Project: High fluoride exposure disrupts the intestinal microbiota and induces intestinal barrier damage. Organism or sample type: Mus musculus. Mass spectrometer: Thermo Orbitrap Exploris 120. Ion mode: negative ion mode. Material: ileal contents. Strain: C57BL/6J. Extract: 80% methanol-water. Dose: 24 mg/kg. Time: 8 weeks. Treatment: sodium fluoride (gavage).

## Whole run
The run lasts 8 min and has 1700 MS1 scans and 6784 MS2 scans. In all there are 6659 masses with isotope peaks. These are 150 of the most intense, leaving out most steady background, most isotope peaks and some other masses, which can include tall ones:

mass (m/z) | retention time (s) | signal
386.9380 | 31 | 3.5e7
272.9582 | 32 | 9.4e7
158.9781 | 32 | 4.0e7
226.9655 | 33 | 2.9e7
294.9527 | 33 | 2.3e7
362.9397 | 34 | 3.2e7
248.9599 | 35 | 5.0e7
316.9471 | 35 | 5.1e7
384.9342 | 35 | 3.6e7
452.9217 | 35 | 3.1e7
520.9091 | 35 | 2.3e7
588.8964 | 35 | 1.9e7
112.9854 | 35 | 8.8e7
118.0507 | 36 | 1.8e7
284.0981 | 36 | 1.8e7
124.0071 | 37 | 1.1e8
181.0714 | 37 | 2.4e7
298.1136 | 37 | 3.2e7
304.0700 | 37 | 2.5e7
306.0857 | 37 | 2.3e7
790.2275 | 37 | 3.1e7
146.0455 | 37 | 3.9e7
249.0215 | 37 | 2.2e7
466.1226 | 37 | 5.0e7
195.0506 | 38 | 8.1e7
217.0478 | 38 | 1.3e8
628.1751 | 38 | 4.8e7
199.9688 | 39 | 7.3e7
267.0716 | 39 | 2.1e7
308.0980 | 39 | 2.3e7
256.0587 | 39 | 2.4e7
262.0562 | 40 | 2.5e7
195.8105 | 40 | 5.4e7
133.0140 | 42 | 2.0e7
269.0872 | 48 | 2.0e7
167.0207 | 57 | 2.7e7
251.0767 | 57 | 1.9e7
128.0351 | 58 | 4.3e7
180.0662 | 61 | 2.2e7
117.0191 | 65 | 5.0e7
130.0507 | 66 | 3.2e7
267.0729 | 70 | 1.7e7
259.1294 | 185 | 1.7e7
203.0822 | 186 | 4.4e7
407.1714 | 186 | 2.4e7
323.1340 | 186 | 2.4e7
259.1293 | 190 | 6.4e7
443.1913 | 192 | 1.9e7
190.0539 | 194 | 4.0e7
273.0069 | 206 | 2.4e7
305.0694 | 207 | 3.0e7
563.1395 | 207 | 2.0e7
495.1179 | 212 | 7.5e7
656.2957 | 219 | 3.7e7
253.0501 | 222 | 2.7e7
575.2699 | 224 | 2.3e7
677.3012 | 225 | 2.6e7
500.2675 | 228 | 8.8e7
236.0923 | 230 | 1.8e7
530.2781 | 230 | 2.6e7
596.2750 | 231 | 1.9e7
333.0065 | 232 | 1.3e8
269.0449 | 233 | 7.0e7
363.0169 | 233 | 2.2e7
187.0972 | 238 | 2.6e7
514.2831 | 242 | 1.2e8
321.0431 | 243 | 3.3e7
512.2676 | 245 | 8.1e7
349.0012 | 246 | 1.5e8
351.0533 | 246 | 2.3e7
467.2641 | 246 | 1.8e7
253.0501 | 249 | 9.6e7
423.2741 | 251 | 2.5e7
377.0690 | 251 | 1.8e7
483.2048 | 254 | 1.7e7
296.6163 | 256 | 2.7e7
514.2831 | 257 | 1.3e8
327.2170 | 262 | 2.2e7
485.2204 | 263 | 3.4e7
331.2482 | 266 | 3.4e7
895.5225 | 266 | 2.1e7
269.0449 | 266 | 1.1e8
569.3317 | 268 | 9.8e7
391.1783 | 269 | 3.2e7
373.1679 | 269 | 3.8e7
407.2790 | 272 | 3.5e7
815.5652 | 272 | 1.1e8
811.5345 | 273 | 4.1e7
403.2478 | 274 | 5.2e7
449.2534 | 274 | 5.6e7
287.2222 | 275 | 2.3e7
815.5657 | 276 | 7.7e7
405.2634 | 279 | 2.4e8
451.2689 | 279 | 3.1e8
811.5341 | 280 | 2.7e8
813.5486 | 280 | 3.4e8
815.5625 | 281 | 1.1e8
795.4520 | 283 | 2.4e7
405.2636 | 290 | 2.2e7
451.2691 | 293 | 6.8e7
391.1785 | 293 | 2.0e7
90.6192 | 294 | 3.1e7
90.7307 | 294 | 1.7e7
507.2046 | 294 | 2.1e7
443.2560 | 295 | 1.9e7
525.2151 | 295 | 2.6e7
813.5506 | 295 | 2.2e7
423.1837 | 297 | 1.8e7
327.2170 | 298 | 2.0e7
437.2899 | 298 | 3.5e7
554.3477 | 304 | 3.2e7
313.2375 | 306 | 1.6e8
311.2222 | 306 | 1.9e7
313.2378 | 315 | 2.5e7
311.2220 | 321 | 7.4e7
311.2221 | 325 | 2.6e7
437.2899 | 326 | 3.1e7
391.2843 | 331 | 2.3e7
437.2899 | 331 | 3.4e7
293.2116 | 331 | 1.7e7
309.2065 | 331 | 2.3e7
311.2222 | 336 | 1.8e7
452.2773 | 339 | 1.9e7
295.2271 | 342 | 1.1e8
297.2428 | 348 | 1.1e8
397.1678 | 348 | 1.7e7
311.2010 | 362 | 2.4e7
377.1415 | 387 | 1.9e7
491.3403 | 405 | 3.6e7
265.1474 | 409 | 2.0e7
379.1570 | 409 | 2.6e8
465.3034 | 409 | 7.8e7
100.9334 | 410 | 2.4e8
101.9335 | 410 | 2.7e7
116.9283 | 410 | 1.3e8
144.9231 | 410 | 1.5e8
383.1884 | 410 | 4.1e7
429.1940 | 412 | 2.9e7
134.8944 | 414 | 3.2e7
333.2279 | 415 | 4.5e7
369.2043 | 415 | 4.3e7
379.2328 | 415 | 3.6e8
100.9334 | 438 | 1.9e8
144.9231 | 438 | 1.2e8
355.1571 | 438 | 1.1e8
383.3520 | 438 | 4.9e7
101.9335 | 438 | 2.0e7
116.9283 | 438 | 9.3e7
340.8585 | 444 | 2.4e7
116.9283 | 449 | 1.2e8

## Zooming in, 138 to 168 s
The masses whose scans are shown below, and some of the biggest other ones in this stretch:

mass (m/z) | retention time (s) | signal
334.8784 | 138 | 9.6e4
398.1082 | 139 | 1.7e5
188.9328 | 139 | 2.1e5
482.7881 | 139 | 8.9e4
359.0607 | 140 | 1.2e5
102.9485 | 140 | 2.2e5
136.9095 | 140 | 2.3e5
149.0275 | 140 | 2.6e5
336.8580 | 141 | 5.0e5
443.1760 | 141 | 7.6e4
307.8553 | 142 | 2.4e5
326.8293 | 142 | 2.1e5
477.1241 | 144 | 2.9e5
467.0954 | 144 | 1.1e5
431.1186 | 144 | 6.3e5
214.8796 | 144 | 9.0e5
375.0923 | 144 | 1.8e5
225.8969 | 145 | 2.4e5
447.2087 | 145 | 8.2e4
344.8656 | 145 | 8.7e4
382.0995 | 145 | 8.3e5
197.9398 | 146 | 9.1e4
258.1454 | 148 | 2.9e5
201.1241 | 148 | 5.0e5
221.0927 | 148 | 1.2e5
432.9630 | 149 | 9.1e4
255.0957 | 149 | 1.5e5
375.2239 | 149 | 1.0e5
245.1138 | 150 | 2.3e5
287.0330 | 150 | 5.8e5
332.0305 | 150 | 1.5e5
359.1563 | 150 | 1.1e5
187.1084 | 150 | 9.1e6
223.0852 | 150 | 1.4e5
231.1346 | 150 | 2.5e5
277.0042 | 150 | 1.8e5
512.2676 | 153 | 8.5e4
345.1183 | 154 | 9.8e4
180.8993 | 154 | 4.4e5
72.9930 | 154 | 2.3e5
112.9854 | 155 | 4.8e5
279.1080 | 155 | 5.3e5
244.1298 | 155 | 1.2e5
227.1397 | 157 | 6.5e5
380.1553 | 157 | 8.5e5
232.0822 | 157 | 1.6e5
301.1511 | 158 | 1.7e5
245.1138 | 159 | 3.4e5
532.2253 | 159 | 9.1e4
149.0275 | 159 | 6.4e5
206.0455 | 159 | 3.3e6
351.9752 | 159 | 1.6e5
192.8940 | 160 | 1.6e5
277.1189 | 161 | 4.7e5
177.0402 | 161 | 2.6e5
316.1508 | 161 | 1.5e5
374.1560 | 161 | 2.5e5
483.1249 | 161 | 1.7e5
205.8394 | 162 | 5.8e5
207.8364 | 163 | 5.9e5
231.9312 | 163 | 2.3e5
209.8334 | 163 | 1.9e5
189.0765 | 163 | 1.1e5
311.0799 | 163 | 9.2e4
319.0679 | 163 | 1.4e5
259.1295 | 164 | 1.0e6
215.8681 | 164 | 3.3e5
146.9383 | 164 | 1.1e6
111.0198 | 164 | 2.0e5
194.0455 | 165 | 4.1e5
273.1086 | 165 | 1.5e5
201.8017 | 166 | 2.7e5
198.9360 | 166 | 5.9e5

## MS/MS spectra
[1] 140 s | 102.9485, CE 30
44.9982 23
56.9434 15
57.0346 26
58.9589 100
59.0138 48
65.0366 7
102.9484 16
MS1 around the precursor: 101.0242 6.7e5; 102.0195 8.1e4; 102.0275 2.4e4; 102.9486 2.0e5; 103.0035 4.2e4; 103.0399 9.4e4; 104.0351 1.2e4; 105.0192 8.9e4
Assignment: Losses from the precursor: CO2 to 58.9589, CH2O2 to 56.9434.

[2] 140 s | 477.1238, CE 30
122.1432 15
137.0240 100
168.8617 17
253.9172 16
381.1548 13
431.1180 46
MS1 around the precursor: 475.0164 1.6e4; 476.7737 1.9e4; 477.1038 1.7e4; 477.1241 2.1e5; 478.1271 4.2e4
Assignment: Ion formula C19H25O14-; adduct and structure open.
Fragment ions: m/z 137.0240 C7H5O3-; m/z 431.1180 C18H23O12- (CH2O2 lost)

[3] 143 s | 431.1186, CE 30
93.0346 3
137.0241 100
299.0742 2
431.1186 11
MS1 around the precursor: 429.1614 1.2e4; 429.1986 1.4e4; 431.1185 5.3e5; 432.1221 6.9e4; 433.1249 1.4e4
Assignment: Comes out with scan 2, and the two masses fit one molecule, C18H24O12, as [M+HCOO]- there and [M-H]- here. That would make the ion C18H23O12-.
Candidates for C18H24O12 [M-H]-, with the chance of each: O=C(O)c1ccc(OC2OC(CO)C(O)C(O)C2OC2OCC(O)(CO)C2O)cc1 (in silico), p=15%; O=C(O)c1ccc(OC2OC(COC3OCC(O)(CO)C3O)C(O)C(O)C2O)cc1, p=6%; Apiosylglucosyl 4-hydroxybenzoate, O=C(OC1OC(COC2OCC(O)(CO)C2O)C(O)C(O)C1O)c1ccc(O)cc1, p=5%; O=C(OC1OC(CO)C(O)C(O)C1OC1OCC(O)(CO)C1O)c1ccc(O)cc1 (in silico), p=3%; not listed, p=71%
Fragment ions: m/z 137.0241 C7H5O3-; m/z 431.1186 C18H23O12- (precursor)

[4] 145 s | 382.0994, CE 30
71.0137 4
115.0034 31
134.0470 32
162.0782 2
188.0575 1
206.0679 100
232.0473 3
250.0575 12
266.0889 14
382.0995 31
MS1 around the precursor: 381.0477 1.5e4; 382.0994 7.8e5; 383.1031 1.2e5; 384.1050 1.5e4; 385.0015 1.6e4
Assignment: [M-H]- of S-N6-succinyladenosine (C14H17N5O8); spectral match. O=C(O)CC(Nc1ncnc2c1ncn2C1OC(CO)C(O)C1O)C(=O)O.
Fragment ions: m/z 71.0137 C3H3O2-; m/z 115.0034 C4H3O4- from *C(CC(=O)O)C(=O)O; m/z 134.0470 C5H4N5- deprotonated adenine; m/z 162.0782 C7H8N5-; m/z 188.0575 C8H6N5O-; m/z 206.0679 C8H8N5O2-; m/z 232.0473 C9H6N5O3-; m/z 250.0575 C9H8N5O4- from *n1cnc2c(NC(CC(=O)O)C(=O)O)ncnc21; m/z 266.0889 C10H12N5O4- from *Nc1ncnc2c1ncn2C1OC(CO)C(O)C1O; m/z 382.0995 C14H16N5O8- (precursor)

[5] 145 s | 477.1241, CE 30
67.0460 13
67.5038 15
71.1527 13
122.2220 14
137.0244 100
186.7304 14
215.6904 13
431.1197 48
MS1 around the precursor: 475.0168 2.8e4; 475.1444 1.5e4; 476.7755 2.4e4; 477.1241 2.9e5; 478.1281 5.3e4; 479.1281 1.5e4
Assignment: Elutes with scan 3, and together they fit one molecule, C18H24O12, as [M-H]- there and [M+HCOO]- here. That would make the ion C19H25O14-.
Fragment ions: m/z 137.0244 C7H5O3-; m/z 431.1197 C18H23O12- (CH2O2 lost)

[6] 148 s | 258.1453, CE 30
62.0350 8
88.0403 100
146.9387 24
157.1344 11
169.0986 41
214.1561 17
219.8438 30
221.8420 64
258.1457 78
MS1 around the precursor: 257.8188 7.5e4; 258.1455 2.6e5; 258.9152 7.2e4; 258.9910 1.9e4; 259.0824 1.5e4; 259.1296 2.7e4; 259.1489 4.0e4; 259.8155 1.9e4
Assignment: Likely formula C11H21N3O4 ([M-H]-, ion C11H20N3O4-).
Candidates for C11H21N3O4 [M-H]-, with the chance of each: Gly-Ile-Ala, CCC(C)C(NC(=O)CN)C(=O)NC(C)C(=O)O, p=7%; Gly-Leu-Ala, CC(C)CC(NC(=O)CN)C(=O)NC(C)C(=O)O, p=7%; not listed, p=86%
Fragment ions: m/z 88.0403 C3H6NO2-; m/z 157.1344 C8H17N2O-; m/z 169.0986 C8H13N2O2- (C3H7NO2 lost); m/z 214.1561 C10H20N3O2- (CO2 lost); m/z 258.1457 C11H20N3O4- (precursor)

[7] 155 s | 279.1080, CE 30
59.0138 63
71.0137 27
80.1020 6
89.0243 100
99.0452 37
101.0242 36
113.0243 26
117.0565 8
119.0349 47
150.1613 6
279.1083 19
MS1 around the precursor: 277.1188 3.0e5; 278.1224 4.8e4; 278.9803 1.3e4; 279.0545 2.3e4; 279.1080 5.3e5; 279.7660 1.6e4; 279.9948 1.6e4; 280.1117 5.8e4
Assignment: Likely formula C11H20O8 ([M-H]-, ion C11H19O8-).
Fragment ions: m/z 59.0138 C2H3O2-; m/z 71.0137 C3H3O2-; m/z 89.0243 C3H5O3-; m/z 99.0452 C5H7O2-; m/z 101.0242 C4H5O3-; m/z 113.0243 C5H5O3-; m/z 119.0349 C4H7O4-; m/z 279.1083 C11H19O8- (precursor)

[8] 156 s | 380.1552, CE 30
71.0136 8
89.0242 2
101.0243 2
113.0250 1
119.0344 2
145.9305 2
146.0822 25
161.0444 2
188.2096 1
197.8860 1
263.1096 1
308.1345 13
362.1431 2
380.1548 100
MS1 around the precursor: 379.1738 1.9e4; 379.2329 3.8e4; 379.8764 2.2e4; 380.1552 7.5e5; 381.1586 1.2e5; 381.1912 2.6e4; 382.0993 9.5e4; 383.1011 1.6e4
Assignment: Ion formula C15H26NO10-; adduct and structure open.
Fragment ions: m/z 71.0136 C3H3O2-; m/z 89.0242 C3H5O3-; m/z 101.0243 C4H5O3-; m/z 113.0250 C5H5O3-; m/z 119.0344 C4H7O4-; m/z 146.0822 C6H12NO3-; m/z 161.0444 C6H9O5-; m/z 308.1345 C12H22NO8- (C3H4O2 lost); m/z 380.1548 C15H26NO10- (precursor)

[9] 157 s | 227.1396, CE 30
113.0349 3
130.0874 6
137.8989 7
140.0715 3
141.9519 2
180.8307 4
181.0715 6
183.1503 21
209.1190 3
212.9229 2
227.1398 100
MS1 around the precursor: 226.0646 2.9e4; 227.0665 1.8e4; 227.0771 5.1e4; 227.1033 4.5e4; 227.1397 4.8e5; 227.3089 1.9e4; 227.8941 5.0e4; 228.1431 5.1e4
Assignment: Likely formula C11H20N2O3 ([M-H]-, ion C11H19N2O3-). Class: Carboxylic acids and derivatives.
Candidates for C11H20N2O3 [M-H]-, with the chance of each: Pro-ile, CCC(C)C(NC(=O)C1CCCN1)C(=O)O, p=32%; not listed, p=68%
Fragment ions: m/z 113.0349 C4H5N2O2-; m/z 130.0874 C6H12NO2- (C5H7NO lost); m/z 140.0715 C7H10NO2- (C4H9NO lost); m/z 183.1503 C10H19N2O- (CO2 lost); m/z 227.1398 C11H19N2O3- (precursor)

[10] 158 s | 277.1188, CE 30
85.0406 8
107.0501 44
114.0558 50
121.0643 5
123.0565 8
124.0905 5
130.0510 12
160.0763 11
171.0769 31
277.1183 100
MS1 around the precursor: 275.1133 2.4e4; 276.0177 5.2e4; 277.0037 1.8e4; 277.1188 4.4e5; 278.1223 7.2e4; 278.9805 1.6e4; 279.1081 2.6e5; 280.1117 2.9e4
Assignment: Likely formula C14H18N2O4 ([M-H]-, ion C14H17N2O4-).
Candidates for C14H18N2O4 [M-H]-, with the chance of each: tyrosyl-proline, NC(Cc1ccc(O)cc1)C(=O)N1CCCC1C(=O)O, p=36%; NC(Cc1ccccc1)C(=O)N1CC(O)CC1C(=O)O, p=8%; not listed, p=56%
Fragment ions: m/z 85.0406 C3H5N2O-; m/z 107.0501 C7H7O-; m/z 114.0558 C5H8NO2-; m/z 123.0565 C6H7N2O-; m/z 130.0510 C5H8NO3-; m/z 160.0763 C10H10NO-; m/z 171.0769 C7H11N2O3-; m/z 277.1183 C14H17N2O4- (precursor)

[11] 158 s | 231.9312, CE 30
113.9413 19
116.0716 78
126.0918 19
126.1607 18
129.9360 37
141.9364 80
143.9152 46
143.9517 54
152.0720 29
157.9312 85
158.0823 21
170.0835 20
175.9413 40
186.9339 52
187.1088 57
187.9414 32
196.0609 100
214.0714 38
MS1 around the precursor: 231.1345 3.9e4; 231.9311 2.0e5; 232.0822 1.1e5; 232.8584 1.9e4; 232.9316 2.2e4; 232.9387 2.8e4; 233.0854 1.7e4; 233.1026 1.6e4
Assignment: Reads as inorganic or metal-containing ion. This scan alone may not settle the call.

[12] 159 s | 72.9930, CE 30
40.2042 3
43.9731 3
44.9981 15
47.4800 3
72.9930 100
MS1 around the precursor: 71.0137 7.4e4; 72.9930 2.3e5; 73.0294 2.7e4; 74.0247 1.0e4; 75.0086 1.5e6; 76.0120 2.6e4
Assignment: [M-H]- of C2H2O3; best candidate, uncertain: glyoxylate, O=CC(=O)O. This scan alone may not settle the call.
Candidates for C2H2O3 [M-H]-, with the chance of each: glyoxylate, O=CC(=O)O, p=51%; 2,4-dioxabicyclo[1.1.0]butan-1-ol, OC12OC1O2, p=9%; 3-hydroxyoxiran-2-one, O=C1OC1O, p=4%; dioxet-3-ol, Oc1coo1, p=4%; not listed, p=32%
Fragment ions: m/z 44.9981 CHO2- (CO lost); m/z 72.9930 C2HO3- (precursor)

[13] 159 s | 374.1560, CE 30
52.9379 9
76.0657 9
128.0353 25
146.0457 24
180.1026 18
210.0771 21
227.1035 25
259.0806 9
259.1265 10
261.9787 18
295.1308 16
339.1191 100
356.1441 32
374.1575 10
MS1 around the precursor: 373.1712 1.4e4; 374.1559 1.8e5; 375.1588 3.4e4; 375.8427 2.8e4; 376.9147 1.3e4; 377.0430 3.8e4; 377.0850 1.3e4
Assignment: [M-H]- of C15H25N3O8; a weak lead is Asp-Ile-Glu, CCC(C)C(NC(=O)C(N)CC(=O)O)C(=O)NC(CCC(=O)O)C(=O)O or something close to it. Class: Polypeptides.
Fragment ions: m/z 128.0353 C5H6NO3-; m/z 146.0457 C5H8NO4-; m/z 180.1026 C10H14NO2-; m/z 210.0771 C10H12NO4-; m/z 227.1035 C10H15N2O4-; m/z 339.1191 C15H19N2O7- (H2O + NH3 lost); m/z 374.1575 C15H24N3O8- (precursor)

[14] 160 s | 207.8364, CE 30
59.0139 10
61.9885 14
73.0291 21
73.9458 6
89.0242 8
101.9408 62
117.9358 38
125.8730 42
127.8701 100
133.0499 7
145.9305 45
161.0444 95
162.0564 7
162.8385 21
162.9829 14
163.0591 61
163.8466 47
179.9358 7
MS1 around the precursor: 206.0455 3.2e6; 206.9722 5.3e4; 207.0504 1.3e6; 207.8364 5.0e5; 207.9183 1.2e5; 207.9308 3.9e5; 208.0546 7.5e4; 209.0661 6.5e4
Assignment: Reads as inorganic or metal-containing ion. The spectrum may be mixed.

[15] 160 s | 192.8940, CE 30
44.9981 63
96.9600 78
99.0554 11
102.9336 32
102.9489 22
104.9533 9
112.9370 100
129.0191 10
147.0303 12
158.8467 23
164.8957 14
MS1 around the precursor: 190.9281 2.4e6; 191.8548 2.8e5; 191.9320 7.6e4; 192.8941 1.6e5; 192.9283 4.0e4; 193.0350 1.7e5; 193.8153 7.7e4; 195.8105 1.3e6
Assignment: Reads as inorganic or metal-containing ion. The spectrum may be mixed.

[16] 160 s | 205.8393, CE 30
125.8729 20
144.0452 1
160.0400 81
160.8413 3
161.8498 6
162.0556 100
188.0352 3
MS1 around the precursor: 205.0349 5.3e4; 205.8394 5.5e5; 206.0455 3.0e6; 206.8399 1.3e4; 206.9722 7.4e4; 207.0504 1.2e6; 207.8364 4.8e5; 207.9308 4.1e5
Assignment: Reads as inorganic or metal-containing ion. This scan alone may not settle the call. The spectrum may be mixed.

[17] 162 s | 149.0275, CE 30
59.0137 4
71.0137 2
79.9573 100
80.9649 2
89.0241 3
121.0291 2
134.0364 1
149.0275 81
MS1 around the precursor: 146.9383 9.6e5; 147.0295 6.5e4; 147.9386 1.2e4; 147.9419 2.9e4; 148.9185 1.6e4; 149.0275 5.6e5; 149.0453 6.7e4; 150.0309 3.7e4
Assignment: Likely formula C5H10O3S ([M-H]-, ion C5H9O3S-).
Candidates for C5H10O3S [M-H]-, with the chance of each: pent-2-ene-1-sulfonic acid, CCC=CCS(=O)(=O)O, p=9%; 2-methylbut-2-ene-1-sulfonic acid, CC=C(C)CS(=O)(=O)O, p=6%; 3-methylbut-2-ene-1-sulfonic acid, CC(C)=CCS(=O)(=O)O, p=4%; not listed, p=81%

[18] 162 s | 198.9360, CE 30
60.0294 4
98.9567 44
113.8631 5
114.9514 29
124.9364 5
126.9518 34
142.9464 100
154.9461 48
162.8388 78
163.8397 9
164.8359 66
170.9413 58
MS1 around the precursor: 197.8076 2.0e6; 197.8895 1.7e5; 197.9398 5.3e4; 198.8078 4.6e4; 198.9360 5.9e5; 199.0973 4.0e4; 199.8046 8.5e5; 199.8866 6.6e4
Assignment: Reads as inorganic or metal-containing ion.

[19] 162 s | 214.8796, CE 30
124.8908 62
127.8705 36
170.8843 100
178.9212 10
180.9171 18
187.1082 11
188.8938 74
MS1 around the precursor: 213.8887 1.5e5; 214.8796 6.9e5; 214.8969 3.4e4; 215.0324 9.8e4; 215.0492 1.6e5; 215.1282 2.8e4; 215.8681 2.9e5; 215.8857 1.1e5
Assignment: Reads as inorganic or metal-containing ion.

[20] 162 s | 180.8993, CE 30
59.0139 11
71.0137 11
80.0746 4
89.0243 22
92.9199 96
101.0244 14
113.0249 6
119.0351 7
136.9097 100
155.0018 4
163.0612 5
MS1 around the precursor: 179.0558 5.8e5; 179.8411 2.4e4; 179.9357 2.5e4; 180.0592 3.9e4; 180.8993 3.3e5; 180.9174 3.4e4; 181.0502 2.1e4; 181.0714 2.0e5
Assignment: Reads as inorganic or metal-containing ion.

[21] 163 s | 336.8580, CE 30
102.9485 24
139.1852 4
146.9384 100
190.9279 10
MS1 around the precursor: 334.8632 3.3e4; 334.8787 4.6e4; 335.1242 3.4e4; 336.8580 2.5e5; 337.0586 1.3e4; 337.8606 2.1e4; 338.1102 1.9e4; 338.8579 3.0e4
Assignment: Reads as inorganic or metal-containing ion.

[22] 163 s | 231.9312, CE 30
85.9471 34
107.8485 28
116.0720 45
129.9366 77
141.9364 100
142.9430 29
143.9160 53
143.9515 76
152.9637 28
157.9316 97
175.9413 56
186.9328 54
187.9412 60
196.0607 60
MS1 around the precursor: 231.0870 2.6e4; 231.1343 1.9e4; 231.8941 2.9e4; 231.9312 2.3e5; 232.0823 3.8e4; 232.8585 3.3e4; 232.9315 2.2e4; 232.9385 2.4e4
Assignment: Reads as inorganic or metal-containing ion.

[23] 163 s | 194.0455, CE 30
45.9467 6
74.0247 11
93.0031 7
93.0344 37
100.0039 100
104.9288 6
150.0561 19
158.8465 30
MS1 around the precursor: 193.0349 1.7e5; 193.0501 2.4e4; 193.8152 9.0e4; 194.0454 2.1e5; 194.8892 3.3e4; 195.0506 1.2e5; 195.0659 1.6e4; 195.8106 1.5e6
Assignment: Losses from the precursor: CO2 to 150.0561. Small ions: 100.0039 C3H2NO3-, 93.0344 C6H5O-, 74.0247 C2H4NO2-. Often a marker: 93.0344 (phenolate); isomers are possible.

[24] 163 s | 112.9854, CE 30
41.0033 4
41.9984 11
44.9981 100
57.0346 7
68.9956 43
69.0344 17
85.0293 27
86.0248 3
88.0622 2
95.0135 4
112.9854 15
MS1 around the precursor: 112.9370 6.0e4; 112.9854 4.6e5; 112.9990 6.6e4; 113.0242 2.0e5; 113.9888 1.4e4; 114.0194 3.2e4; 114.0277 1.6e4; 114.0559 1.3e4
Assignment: Likely formula C2HF3O2 ([M-H]-, ion C2F3O2-). Some main peaks are unassigned, so the spectrum may be mixed.

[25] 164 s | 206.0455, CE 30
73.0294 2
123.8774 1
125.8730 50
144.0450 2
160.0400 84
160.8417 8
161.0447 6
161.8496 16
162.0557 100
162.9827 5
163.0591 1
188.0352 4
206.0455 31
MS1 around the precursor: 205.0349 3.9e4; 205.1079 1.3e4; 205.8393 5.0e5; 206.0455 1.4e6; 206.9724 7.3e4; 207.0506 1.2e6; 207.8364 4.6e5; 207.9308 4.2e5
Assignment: Losses from the precursor: CO2 to 162.0557, CH2O2 to 160.0400.

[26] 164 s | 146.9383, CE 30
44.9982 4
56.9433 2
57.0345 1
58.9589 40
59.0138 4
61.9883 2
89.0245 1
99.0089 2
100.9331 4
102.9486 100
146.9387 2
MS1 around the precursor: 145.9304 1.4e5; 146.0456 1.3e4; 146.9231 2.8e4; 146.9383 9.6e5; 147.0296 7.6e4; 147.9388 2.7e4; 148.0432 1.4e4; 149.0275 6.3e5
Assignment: Probably not a sample metabolite as such: iron adduct ion, FeC2H3O4-.

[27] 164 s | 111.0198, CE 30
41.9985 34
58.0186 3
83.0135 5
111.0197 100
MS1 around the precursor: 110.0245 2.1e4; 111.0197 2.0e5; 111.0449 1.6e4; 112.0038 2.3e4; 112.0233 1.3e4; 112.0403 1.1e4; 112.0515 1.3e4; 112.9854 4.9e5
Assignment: Likely formula C4H4N2O2 ([M-H]-, ion C4H3N2O2-).
Fragment ions: m/z 41.9985 CNO- (C3H3NO lost); m/z 111.0197 C4H3N2O2- (precursor)

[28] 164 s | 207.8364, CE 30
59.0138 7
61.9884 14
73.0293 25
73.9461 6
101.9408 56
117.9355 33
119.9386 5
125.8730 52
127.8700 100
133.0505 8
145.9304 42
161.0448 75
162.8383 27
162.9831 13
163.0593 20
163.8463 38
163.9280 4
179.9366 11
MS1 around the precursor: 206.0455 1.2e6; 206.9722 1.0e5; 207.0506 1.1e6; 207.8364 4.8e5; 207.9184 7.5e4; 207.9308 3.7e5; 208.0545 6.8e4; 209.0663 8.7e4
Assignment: Reads as inorganic or metal-containing ion. The spectrum may be mixed.

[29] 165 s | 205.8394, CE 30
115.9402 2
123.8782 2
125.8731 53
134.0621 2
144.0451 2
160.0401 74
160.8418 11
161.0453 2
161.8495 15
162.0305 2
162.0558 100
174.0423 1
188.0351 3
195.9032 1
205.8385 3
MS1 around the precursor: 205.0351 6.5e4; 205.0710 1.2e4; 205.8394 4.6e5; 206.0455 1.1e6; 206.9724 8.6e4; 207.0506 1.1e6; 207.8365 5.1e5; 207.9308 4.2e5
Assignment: Reads as inorganic or metal-containing ion. This scan alone may not settle the call. The spectrum may be mixed.

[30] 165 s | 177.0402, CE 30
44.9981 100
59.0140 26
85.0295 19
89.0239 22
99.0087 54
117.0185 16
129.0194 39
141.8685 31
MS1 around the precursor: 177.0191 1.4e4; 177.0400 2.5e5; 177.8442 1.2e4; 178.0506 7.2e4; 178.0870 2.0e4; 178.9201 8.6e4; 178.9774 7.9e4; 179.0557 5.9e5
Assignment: Ion formula C6H9O6-; adduct and structure open.
Fragment ions: m/z 44.9981 CHO2-; m/z 59.0140 C2H3O2-; m/z 85.0295 C4H5O2- (C2H4O4 lost); m/z 89.0239 C3H5O3- (C3H4O3 lost); m/z 99.0087 C4H3O3- (C2H6O3 lost); m/z 117.0185 C4H5O4- (C2H4O2 lost); m/z 129.0194 C5H5O4- (CH4O2 lost)

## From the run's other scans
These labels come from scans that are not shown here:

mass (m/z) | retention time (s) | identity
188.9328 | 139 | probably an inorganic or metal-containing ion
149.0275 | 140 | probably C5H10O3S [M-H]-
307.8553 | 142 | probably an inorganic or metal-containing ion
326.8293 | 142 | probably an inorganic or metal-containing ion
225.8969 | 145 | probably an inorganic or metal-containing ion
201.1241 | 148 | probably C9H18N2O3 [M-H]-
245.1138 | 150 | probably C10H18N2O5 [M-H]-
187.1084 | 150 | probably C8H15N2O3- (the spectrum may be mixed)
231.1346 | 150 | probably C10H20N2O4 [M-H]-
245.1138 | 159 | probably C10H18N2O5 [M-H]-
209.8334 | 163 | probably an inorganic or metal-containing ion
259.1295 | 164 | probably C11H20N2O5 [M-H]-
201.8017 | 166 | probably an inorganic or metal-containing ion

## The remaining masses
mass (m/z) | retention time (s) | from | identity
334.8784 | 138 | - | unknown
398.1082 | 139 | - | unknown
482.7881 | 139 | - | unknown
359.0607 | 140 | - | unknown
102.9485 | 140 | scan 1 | unknown
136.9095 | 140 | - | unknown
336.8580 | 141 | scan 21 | probably an inorganic or metal-containing ion
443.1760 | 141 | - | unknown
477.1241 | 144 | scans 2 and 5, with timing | probably [M+HCOO]- of the molecule that gives 431.1186 (C18H24O12)
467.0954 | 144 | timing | probably [M+Cl]- of the molecule that gives 431.1186 (C18H24O12)
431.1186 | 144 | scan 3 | probably C18H24O12 [M-H]-
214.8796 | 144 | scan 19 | probably an inorganic or metal-containing ion
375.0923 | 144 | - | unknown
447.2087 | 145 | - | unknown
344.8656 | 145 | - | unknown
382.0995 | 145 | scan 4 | putatively S-N6-succinyladenosine, C14H17N5O8 [M-H]-
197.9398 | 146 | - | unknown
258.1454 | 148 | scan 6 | probably C11H21N3O4 [M-H]-
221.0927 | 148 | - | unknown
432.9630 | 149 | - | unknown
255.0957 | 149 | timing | probably [M-H+HCOONa]- of the molecule that gives 187.1084 (C8H16N2O3)
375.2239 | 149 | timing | probably [2M-H]- of the molecule that gives 187.1084 (C8H16N2O3)
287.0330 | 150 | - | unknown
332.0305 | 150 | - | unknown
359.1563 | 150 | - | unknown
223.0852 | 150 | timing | probably [M+Cl]- of the molecule that gives 187.1084 (C8H16N2O3)
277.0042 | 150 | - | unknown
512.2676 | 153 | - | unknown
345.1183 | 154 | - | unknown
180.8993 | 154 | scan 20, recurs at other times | probably an inorganic or metal-containing ion (perhaps background, or a peak's tail)
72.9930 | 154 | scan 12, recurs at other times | tentatively glyoxylate, C2H2O3 [M-H]- (perhaps background, or a peak's tail)
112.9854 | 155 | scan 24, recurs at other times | probably C2HF3O2 [M-H]- (the spectrum may be mixed) (perhaps background, or a peak's tail)
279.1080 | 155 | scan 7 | probably C11H20O8 [M-H]-
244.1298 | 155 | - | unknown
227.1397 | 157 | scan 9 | probably C11H20N2O3 [M-H]-
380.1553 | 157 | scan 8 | C15H26NO10-
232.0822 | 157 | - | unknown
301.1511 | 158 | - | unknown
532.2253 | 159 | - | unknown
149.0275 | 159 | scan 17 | probably C5H10O3S [M-H]-
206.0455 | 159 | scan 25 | unknown
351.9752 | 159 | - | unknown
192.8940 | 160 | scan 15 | probably an inorganic or metal-containing ion
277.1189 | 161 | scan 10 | probably C14H18N2O4 [M-H]-
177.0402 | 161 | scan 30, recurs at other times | C6H9O6- (perhaps background, or a peak's tail)
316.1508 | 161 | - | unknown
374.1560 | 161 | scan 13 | tentatively Asp-Ile-Glu or an isomer, C15H25N3O8 [M-H]-
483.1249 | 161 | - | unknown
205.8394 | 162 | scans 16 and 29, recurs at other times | probably an inorganic or metal-containing ion (perhaps background, or a peak's tail)
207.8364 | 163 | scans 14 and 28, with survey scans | probably an isotope peak of 205.8394
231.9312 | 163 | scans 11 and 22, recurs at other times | probably an inorganic or metal-containing ion (perhaps background, or a peak's tail)
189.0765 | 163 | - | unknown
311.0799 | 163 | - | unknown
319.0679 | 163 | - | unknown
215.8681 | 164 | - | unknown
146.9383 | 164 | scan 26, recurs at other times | probably an iron adduct ion (perhaps background, or a peak's tail)
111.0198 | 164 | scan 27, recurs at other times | probably C4H4N2O2 [M-H]- (perhaps background, or a peak's tail)
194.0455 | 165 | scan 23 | unknown
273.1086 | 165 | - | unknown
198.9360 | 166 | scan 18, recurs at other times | probably an inorganic or metal-containing ion (perhaps background, or a peak's tail)

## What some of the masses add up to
- At 144 s, 3 masses probably come from one molecule, C18H24O12: 431.1186 [M-H]-, 477.1241 [M+HCOO]- and 467.0954 [M+Cl]-.
- At 150 s, 4 masses probably come from one molecule, C8H16N2O3: 187.1084 [M-H]-, 223.0852 [M+Cl]-, 255.0957 [M-H+HCOONa]- and 375.2239 [2M-H]-.